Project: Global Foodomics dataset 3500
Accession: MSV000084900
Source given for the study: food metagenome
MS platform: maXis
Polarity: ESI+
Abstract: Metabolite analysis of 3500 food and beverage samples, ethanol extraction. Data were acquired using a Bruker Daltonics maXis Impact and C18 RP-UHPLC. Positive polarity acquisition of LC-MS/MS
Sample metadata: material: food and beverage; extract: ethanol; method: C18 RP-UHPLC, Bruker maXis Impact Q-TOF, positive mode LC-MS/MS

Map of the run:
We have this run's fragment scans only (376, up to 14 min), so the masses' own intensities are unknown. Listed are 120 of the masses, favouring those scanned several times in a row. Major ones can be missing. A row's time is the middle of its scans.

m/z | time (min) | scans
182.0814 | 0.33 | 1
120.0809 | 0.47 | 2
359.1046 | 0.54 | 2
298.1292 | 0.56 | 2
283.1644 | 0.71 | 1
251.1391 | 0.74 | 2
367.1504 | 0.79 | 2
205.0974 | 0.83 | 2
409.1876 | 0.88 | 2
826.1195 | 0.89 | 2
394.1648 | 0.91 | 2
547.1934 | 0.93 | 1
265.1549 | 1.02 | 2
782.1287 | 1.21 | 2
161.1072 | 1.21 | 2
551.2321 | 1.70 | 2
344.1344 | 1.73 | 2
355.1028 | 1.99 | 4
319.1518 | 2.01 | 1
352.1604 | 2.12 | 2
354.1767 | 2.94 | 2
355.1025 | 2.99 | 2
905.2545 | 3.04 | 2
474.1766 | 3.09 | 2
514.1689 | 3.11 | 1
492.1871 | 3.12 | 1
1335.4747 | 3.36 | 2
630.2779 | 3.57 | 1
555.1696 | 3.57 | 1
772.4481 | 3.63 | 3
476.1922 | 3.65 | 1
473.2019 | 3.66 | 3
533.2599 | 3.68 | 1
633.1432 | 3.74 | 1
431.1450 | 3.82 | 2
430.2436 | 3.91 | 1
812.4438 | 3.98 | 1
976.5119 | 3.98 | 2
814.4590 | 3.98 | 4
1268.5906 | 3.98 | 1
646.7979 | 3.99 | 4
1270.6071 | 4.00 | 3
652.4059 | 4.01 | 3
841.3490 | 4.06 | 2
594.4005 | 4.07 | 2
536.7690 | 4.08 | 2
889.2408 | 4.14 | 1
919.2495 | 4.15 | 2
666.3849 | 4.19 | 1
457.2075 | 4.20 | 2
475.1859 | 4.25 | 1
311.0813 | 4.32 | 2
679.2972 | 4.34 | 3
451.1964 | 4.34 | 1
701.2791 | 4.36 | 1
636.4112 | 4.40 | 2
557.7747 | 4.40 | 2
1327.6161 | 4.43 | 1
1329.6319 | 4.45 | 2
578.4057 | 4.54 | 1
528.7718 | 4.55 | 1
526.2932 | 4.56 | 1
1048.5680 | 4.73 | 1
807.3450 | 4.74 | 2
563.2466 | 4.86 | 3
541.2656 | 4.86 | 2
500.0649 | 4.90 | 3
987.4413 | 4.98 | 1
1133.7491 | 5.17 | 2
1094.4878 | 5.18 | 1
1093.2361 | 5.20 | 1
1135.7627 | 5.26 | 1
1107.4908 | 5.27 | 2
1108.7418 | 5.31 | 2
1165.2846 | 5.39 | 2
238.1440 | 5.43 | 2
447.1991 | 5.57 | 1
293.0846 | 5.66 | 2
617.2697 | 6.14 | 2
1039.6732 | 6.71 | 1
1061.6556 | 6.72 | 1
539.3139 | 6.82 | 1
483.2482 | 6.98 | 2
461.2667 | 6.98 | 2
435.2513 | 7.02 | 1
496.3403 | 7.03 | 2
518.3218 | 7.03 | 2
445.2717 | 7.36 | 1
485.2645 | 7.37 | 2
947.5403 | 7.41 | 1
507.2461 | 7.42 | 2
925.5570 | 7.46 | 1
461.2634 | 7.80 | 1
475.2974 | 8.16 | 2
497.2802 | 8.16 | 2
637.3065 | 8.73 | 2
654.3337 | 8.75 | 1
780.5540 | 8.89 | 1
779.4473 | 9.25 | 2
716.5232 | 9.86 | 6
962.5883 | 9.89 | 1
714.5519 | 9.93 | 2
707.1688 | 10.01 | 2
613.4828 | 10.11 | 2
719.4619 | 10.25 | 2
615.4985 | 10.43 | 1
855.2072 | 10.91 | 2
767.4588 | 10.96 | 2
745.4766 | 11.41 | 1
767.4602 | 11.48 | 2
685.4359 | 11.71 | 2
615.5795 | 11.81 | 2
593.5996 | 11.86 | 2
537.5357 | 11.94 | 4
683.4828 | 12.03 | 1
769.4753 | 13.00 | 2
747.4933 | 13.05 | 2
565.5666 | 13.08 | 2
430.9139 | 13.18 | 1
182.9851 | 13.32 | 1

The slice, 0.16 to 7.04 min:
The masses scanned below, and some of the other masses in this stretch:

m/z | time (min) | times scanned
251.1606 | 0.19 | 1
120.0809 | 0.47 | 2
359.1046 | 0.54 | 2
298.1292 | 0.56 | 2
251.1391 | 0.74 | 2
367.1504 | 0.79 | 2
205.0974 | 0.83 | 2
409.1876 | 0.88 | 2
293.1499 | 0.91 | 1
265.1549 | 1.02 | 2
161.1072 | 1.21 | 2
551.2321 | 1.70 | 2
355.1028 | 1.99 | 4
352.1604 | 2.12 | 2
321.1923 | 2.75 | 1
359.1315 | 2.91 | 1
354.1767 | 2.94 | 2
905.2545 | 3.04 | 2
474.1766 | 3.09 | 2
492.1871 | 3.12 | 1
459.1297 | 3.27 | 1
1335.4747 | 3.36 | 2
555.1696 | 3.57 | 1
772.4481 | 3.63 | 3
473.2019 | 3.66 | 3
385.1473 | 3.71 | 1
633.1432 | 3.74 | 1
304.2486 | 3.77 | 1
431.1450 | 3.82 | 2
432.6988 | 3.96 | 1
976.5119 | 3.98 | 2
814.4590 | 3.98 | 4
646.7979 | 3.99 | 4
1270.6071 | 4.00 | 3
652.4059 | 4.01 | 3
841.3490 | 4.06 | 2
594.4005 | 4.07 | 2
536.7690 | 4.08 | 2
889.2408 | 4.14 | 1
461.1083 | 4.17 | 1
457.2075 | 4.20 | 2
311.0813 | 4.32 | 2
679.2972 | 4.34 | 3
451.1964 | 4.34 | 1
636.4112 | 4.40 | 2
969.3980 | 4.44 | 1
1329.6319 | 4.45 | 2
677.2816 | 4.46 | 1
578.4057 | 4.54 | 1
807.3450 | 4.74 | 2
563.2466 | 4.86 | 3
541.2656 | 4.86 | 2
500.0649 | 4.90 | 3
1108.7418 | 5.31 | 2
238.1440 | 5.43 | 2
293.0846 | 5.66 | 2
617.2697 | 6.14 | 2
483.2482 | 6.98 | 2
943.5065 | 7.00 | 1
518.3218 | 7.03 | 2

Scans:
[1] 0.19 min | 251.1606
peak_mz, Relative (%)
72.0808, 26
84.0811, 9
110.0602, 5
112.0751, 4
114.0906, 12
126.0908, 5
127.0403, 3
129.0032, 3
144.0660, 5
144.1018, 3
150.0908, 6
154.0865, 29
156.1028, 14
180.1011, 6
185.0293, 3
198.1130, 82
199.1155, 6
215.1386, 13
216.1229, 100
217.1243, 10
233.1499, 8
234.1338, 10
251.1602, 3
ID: Likely formula C10H22N2O5 ([M+H]+, ion C10H23N2O5+). Estimated probability 0.99. Likely class: Organooxygen compounds.
Chance of each structure for C10H22N2O5 [M+H]+: NCCCCNCC(=O)C(O)C(O)C(O)CO (in silico): 10% | NCCCCNCC1(O)OCC(O)C(O)C1O (in silico): 6% | NCCCCNC(C=O)C(O)C(O)C(O)CO (in silico): 4% | none of these: 80%
Assigned peaks: 72.0808 C4H10N+ | 84.0811 C5H10N+ | 110.0602 C6H8NO+ | 112.0751 C6H10NO+ | 114.0906 C6H12NO+ | 126.0908 C7H12NO+ | 150.0908 C9H12NO+ | 154.0865 C8H12NO2+ | 156.1028 C8H14NO2+ | 180.1011 C10H14NO2+ | 198.1130 C10H16NO3+ | 215.1386 C10H19N2O3+ | 216.1229 C10H18NO4+ | 233.1499 C10H21N2O4+ | 234.1338 C10H20NO5+ | 251.1602 C10H23N2O5+ precursor

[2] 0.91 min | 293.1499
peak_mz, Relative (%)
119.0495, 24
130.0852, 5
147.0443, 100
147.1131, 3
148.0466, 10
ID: Likely formula C15H20N2O4 ([M+H]+, ion C15H21N2O4+). Estimated probability 0.99. Likely class: Cinnamic acids and derivatives.
Chance of each structure for C15H20N2O4 [M+H]+: NC(CCCCNC(=O)C=Cc1ccc(O)cc1)C(=O)O (in silico): 14% | none of these: 86%
Assigned peaks: 119.0495 C8H7O+ | 147.0443 C9H7O2+

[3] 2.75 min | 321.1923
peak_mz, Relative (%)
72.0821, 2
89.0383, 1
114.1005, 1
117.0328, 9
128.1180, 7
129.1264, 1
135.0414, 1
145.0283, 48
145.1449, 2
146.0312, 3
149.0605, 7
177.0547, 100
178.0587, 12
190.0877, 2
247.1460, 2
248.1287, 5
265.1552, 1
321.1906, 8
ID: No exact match. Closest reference: Feruloyl agmatine, COc1cc(C=CC(=O)NCCCCN=C(N)N)ccc1O ([M+H]+ 307.1765), shifted by +14.0157 (+CH2). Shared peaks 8, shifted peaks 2. Formula C16H24N4O3, [M+H]+. Likely change: one more CH2 (methylated form or homolog). The scaffold is a hypothesis.
Assigned peaks: 117.0328 C8H5O+ | 128.1180 C6H14N3+ | 145.0283 C9H5O2+ | 145.1449 C6H17N4+ | 149.0605 C9H9O2+ | 177.0547 C10H9O3+ | 248.1287 C14H18NO3+ | 321.1906 C16H25N4O3+ precursor

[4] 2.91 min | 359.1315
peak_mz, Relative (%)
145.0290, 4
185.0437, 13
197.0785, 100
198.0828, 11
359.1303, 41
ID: Likely formula C14H24O9 ([M+Na]+, ion C14H24NaO9+). Estimated probability 0.99.
Assigned peaks: 145.0290 C9H5O2+ | 185.0437 C8H9O5+ | 197.0785 C8H14NaO4+ | 359.1303 C14H24NaO9+ precursor

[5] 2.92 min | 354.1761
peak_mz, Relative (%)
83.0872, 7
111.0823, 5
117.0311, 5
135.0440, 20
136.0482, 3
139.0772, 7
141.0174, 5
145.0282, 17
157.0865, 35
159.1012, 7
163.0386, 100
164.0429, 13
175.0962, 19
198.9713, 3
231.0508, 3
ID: Elutes with scan 4, and the two masses fit one molecule, C14H24O9, as [M+Na]+ there and [M+NH4]+ here. The ion is then C14H28NO9+.
Assigned peaks: 135.0440 C8H7O2+ | 141.0174 C6H5O4+ | 145.0282 C9H5O2+ | 157.0865 C8H13O3+ | 159.1012 C8H15O3+ | 163.0386 C9H7O3+ | 175.0962 C8H15O4+

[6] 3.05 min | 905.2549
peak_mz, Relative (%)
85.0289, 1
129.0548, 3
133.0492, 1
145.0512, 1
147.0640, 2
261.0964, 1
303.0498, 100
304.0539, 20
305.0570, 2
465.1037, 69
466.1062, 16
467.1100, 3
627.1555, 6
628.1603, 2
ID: Likely formula C38H48O25 ([M+H]+, ion C38H49O25+). Estimated probability 0.97. Likely class: Flavonoids.
Assigned peaks: 303.0498 C15H11O7+ | 465.1037 C21H21O12+ | 627.1555 C27H31O17+

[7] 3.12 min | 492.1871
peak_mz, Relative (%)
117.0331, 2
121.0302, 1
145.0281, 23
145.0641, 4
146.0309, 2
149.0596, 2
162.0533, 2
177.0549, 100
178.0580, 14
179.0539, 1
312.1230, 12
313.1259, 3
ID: Likely formula C24H29NO10 ([M+H]+, ion C24H30NO10+). Estimated probability 0.99.
Assigned peaks: 145.0281 C9H5O2+ | 145.0641 C10H9O+ | 177.0549 C10H9O3+ | 312.1230 C18H18NO4+

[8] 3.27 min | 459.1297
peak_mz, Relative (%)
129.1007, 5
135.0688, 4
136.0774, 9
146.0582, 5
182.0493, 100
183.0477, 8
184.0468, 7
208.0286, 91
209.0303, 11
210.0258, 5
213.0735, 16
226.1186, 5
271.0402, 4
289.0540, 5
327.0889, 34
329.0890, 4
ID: [M+H]+ of C16H22N6O8S, probably CSc1nc(NC(=O)NC(C(=O)O)C(C)O)c2ncn(C3OC(CO)C(O)C3O)c2n1. Estimated probability 0.72.
Chance of each structure for C16H22N6O8S [M+H]+: CSc1nc(NC(=O)NC(C(=O)O)C(C)O)c2ncn(C3OC(CO)C(O)C3O)c2n1: 72% | none of these: 28%
Assigned peaks: 184.0468 C5H6N5O3+ | 208.0286 C7H6N5OS+ | 210.0258 C6H4N5O4+ | 226.1186 C10H16N3O3+

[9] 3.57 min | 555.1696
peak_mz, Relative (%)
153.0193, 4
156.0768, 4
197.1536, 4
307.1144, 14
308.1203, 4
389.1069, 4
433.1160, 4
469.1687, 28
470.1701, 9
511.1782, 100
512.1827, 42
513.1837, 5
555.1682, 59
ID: Likely formula C23H32O14 ([M+Na]+, ion C23H32NaO14+). Estimated probability 0.98. Likely class: Organooxygen compounds.
Assigned peaks: 153.0193 C7H5O4+ | 197.1536 C12H21O2+ | 469.1687 C20H30NaO11+ | 511.1782 C22H32NaO12+ | 555.1682 C23H32NaO14+ precursor

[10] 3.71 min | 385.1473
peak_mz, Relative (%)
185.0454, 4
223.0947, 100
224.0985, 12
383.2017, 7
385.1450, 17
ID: Likely formula C16H26O9 ([M+Na]+, ion C16H26NaO9+). Estimated probability 0.99.
Assigned peaks: 185.0454 C8H9O5+ | 223.0947 C10H16NaO4+ | 385.1450 C16H26NaO9+ precursor

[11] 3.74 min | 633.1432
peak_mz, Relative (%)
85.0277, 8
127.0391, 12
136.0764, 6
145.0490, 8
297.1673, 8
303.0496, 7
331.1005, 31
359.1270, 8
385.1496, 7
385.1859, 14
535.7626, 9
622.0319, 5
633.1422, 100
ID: Ion formula C27H30NaO16+; adduct and structure open. Estimated probability 0.98. Likely class: Flavonoids.
Chance of each structure for C27H30O16 [M+Na]+: CC1OC(OC2C(O)C(CO)OC(Oc3cc(O)c4c(=O)c(O)c(-c5ccc(O)cc5)oc4c3O)C2O)C(O)C(O)C1O: 10% | RUTIN, CC1OC(OCC2OC(Oc3c(-c4ccc(O)c(O)c4)oc4cc(O)cc(O)c4c3=O)C(O)C(O)C2O)C(O)C(O)C1O: 8% | Rhodiosin, CC1OC(Oc2cc(O)c3c(=O)c(O)c(-c4ccc(O)cc4)oc3c2O)C(O)C(OC2OC(CO)C(O)C(O)C2O)C1O: 6% | CC1OC(OC2C(O)C(CO)OC(Oc3cc(O)c4c(=O)c(O)c(-c5ccc(O)c(O)c5)oc4c3)C2O)C(O)C(O)C1O: 4% | none of these: 72%
Assigned peaks: 85.0277 C4H5O2+ | 127.0391 C6H7O3+ | 145.0490 C6H9O4+ | 303.0496 C15H11O7+ | 331.1005 C12H20NaO9+ | 359.1270 C23H19O4+ | 385.1496 C18H25O9+ | 633.1422 C27H30NaO16+ precursor

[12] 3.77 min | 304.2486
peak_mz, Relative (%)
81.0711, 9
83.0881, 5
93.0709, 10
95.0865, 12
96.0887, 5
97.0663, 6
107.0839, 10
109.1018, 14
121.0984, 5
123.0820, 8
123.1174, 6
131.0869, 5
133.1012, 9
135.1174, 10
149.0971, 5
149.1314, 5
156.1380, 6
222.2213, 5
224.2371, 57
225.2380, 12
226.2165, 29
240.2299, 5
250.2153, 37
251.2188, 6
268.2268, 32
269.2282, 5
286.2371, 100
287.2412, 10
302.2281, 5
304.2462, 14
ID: Likely formula C16H33NO4 ([M+H]+, ion C16H34NO4+). Estimated probability 0.92.
Assigned peaks: 93.0709 C7H9+ | 95.0865 C7H11+ | 109.1018 C8H13+ | 123.1174 C9H15+ | 133.1012 C10H13+ | 135.1174 C10H15+ | 149.0971 C10H13O+ | 156.1380 C9H18NO+ | 222.2213 C15H28N+ | 224.2371 C15H30N+ | 226.2165 C14H28NO+ | 268.2268 C16H30NO2+ | 286.2371 C16H32NO3+ | 304.2462 C16H34NO4+ precursor

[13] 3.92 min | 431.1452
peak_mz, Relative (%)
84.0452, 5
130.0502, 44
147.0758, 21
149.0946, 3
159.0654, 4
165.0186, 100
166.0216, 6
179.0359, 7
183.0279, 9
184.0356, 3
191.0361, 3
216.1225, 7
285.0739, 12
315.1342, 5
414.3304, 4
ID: Likely formula C21H22N2O8 ([M+H]+, ion C21H23N2O8+). Estimated probability 0.97. Likely class: Flavonoids.
Assigned peaks: 84.0452 C4H6NO+ | 130.0502 C5H8NO3+ | 147.0758 C5H11N2O3+ | 159.0654 C7H11O4+ | 165.0186 C8H5O4+ | 315.1342 C17H19N2O4+

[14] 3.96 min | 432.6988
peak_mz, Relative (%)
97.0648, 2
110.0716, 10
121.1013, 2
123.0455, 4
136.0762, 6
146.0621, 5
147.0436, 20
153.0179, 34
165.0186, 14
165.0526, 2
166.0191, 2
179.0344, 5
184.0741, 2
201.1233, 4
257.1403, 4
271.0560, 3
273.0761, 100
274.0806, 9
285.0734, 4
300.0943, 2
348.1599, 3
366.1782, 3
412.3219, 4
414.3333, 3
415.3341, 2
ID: By mass alone: 136.0762 C8H10NO+, 110.0716 C5H8N3+. No formula scored well. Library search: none.

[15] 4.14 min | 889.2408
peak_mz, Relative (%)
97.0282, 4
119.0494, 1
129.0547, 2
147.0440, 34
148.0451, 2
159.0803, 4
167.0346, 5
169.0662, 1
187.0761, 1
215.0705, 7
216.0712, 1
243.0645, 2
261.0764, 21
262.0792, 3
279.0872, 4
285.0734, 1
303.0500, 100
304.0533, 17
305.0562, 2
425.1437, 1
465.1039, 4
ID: Ion formula C41H45O22+; adduct and structure open. Estimated probability 0.99. Likely class: Flavonoids.
Assigned peaks: 147.0440 C9H7O2+ | 167.0346 C8H7O4+ | 215.0705 C13H11O3+ | 261.0764 C14H13O5+ | 279.0872 C14H15O6+ | 303.0500 C15H11O7+

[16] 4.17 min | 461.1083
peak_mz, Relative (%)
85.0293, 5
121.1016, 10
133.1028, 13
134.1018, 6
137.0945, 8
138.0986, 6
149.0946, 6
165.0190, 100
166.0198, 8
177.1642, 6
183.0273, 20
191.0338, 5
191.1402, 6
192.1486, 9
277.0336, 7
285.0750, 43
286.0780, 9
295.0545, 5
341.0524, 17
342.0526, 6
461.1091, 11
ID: Best ion formula, uncertain: C22H21O11+. Estimated probability 0.78.
Assigned peaks: 85.0293 C4H5O2+ | 121.1016 C9H13+ | 165.0190 C8H5O4+ | 191.0338 C10H7O4+ | 277.0336 C13H9O7+ | 285.0750 C16H13O5+ | 461.1091 C22H21O11+ precursor

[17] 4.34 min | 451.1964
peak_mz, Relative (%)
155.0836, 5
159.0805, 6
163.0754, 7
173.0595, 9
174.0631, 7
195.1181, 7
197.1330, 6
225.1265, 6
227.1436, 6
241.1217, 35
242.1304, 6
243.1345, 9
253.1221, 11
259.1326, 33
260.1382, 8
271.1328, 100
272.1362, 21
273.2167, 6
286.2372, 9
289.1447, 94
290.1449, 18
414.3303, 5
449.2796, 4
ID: Likely formula C23H30O9 ([M+H]+, ion C23H31O9+). Estimated probability 0.83.
Assigned peaks: 159.0805 C11H11O+ | 163.0754 C10H11O2+ | 173.0595 C11H9O2+ | 197.1330 C15H17+ | 227.1436 C16H19O+ | 241.1217 C16H17O2+ | 253.1221 C17H17O2+ | 259.1326 C16H19O3+ | 271.1328 C17H19O3+

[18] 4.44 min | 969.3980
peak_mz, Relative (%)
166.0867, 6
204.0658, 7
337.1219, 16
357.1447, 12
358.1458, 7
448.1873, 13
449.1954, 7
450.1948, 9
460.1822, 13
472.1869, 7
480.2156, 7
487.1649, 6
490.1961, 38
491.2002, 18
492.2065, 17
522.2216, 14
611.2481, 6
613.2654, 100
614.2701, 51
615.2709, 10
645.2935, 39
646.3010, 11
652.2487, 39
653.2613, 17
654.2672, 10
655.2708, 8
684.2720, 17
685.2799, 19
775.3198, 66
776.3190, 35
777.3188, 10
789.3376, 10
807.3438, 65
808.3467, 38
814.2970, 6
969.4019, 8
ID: Likely formula C47H60N4O18 ([M+H]+, ion C47H61N4O18+). Estimated probability 0.92. Likely class: Tetrapyrroles and derivatives.
Assigned peaks: 166.0867 C9H12NO2+ | 204.0658 C11H10NO3+ | 337.1219 C24H17O2+ | 357.1447 C19H21N2O5+ | 358.1458 C11H24N3O10+ | 448.1873 C25H26N3O5+ | 449.1954 C27H29O6+ | 472.1869 C27H26N3O5+ | 490.1961 C27H28N3O6+ | 611.2481 C33H39O11+ | 614.2701 C31H40N3O10+ | 645.2935 C35H41N4O8+ | 646.3010 C37H44NO9+ | 654.2672 C33H40N3O11+ | 655.2708 C30H43N2O14+ | 684.2720 C28H46NO18+ | 776.3190 C44H46N3O10+ | 777.3188 C36H49N4O15+ | 789.3376 C46H49N2O10+ | 808.3467 C45H50N3O11+ | 969.4019 C47H61N4O18+ precursor

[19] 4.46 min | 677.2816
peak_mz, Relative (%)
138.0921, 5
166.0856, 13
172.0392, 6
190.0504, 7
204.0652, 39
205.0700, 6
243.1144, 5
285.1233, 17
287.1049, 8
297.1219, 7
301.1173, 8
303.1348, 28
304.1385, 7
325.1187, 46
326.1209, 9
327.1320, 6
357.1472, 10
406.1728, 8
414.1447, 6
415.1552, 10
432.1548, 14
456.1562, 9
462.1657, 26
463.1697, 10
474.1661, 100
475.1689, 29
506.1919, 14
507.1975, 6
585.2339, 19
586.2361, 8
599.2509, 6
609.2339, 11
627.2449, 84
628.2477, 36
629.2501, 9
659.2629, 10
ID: Likely formula C35H40N4O10 ([M+H]+, ion C35H41N4O10+). Estimated probability 0.99. Likely class: Tetrapyrroles and derivatives.
Chance of each structure for C35H40N4O10 [M+H]+: Ep-PxB-3, COC(=O)C1C(=O)c2c([nH]c(Cc3[nH]c(C=O)c(C)c3CCO)c2C)C1c1[nH]c(C=C2NC(=O)C(C(O)CO)=C2C)c(C)c1CCC(=O)O (in silico): 11% | none of these: 89%
Assigned peaks: 138.0921 C8H12NO+ | 166.0856 C9H12NO2+ | 172.0392 C10H6NO2+ | 190.0504 C10H8NO3+ | 204.0652 C11H10NO3+ | 285.1233 C16H17N2O3+ | 303.1348 C16H19N2O4+ | 325.1187 C18H17N2O4+ | 414.1447 C24H20N3O4+ | 415.1552 C26H23O5+ | 432.1548 C24H22N3O5+ | 456.1562 C26H22N3O5+ | 462.1657 C25H24N3O6+ | 474.1661 C26H24N3O6+ | 506.1919 C27H28N3O7+ | 585.2339 C32H33N4O7+ | 599.2509 C33H35N4O7+ | 609.2339 C34H33N4O7+ | 627.2449 C34H35N4O8+

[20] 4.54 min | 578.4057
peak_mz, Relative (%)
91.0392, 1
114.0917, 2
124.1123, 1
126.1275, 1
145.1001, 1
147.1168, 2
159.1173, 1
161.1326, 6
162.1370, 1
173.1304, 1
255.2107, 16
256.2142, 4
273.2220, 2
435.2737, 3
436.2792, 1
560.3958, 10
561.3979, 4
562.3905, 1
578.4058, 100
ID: Ion formula C33H56NO7+; adduct and structure open. Estimated probability 1.00. Likely class: Steroids and steroid derivatives.
Assigned peaks: 91.0392 C3H7O3+ | 114.0917 C6H12NO+ | 126.1275 C8H16N+ | 147.1168 C11H15+ | 159.1173 C12H15+ | 161.1326 C12H17+ | 255.2107 C19H27+ | 273.2220 C19H29O+ | 435.2737 C25H39O6+ | 560.3958 C33H54NO6+ | 578.4058 C33H56NO7+ precursor

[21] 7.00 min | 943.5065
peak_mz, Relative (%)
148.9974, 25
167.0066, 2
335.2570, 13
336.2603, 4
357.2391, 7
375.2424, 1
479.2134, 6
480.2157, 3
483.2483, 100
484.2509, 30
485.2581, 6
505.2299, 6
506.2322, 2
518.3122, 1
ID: [2M+Na]+ of C23H41O7P; a weak lead is CCC=CCC=CCC=CCCCCCCCC(=O)OCC(O)COP(=O)(O)OCC or something close to it. Estimated probability 0.51. Likely class: Glycerophospholipids. Another ion of the same compound would help confirm this.
Assigned peaks: 148.9974 C2H7NaO4P+ | 335.2570 C19H36NaO3+

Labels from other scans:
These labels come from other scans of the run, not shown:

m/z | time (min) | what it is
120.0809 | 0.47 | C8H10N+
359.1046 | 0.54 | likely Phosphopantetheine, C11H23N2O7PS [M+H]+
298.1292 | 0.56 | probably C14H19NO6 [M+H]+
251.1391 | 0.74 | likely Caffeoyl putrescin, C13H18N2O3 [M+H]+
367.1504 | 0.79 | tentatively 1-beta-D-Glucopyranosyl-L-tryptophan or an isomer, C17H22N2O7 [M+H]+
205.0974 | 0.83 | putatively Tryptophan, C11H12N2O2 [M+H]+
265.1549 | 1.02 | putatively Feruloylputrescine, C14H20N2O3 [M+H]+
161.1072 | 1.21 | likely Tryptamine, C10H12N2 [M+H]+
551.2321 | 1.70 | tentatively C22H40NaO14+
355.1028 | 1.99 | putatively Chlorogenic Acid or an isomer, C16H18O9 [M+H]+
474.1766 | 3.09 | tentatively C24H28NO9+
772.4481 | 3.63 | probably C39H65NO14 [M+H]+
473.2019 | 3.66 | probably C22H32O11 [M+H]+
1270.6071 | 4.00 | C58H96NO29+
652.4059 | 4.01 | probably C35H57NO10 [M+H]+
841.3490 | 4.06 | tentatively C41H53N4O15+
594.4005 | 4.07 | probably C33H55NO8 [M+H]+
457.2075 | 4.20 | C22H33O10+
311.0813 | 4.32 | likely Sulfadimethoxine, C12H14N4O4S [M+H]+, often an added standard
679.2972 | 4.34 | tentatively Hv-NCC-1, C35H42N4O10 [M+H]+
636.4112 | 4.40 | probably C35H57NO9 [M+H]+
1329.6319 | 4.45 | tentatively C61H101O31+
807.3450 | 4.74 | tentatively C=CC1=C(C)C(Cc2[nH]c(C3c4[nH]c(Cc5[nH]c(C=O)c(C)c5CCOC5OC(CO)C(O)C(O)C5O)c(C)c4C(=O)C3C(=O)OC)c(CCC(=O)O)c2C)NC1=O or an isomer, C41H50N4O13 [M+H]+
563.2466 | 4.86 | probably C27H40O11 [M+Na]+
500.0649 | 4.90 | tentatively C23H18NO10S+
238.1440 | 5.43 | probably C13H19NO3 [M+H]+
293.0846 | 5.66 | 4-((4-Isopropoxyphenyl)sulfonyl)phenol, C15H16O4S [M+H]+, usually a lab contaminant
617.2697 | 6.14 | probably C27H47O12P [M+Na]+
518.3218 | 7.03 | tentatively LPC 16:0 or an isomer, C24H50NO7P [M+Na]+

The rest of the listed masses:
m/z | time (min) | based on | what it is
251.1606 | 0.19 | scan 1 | probably C10H22N2O5 [M+H]+
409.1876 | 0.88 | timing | probably [2M+H]+ of the molecule that gives 205.0974 (putatively Tryptophan)
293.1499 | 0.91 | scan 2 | probably C15H20N2O4 [M+H]+
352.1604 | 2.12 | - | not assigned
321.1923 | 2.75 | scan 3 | probably C16H24N4O3 [M+H]+
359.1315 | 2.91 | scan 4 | probably C14H24O9 [M+Na]+
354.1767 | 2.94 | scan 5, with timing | probably [M+NH4]+ of the molecule that gives 359.1315 (C14H24O9)
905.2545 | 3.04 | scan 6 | probably C38H48O25 [M+H]+
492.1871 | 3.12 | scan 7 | probably C24H29NO10 [M+H]+
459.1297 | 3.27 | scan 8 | likely CSc1nc(NC(=O)NC(C(=O)O)C(C)O)c2ncn(C3OC(CO)C(O)C3O)c2n1, C16H22N6O8S [M+H]+
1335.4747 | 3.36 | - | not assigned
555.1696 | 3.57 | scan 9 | probably C23H32O14 [M+Na]+
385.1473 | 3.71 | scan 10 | probably C16H26O9 [M+Na]+
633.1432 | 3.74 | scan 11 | C27H30NaO16+
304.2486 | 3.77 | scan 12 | probably C16H33NO4 [M+H]+
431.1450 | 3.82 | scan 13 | probably C21H22N2O8 [M+H]+
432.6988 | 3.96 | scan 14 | not assigned
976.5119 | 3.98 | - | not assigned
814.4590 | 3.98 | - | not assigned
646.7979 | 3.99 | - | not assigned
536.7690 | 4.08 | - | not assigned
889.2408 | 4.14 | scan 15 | C41H45O22+
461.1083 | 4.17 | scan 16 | tentatively C22H21O11+
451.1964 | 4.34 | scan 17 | probably C23H30O9 [M+H]+
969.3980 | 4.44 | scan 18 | probably C47H60N4O18 [M+H]+
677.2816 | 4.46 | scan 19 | probably C35H40N4O10 [M+H]+
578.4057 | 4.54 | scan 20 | C33H56NO7+
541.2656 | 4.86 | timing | probably [M+H]+ of the molecule that gives 563.2466 (C27H40O11)
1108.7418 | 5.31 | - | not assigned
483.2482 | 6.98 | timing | probably [M+Na]+ of the molecule that gives 943.5065 (tentatively CCC=CCC=CCC=CCCCCCCCC(=O)OCC(O)COP(=O)(O)OCC or an isomer)
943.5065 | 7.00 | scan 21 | tentatively CCC=CCC=CCC=CCCCCCCCC(=O)OCC(O)COP(=O)(O)OCC or an isomer, C23H41O7P [2M+Na]+

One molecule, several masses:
- At 0.83 min, 2 masses probably come from one molecule, putatively Tryptophan (C11H12N2O2): 205.0974 [M+H]+ and 409.1876 [2M+H]+.
- At 2.91 min, 2 masses probably come from one molecule, C14H24O9: 359.1315 [M+Na]+ and 354.1767 [M+NH4]+.
- At 4.86 min, 2 masses probably come from one molecule, C27H40O11: 563.2466 [M+Na]+ and 541.2656 [M+H]+.
- At 7.00 min, 2 masses probably come from one molecule, tentatively CCC=CCC=CCC=CCCCCCCCC(=O)OCC(O)COP(=O)(O)OCC or an isomer (C23H41O7P): 943.5065 [2M+Na]+ and 483.2482 [M+Na]+.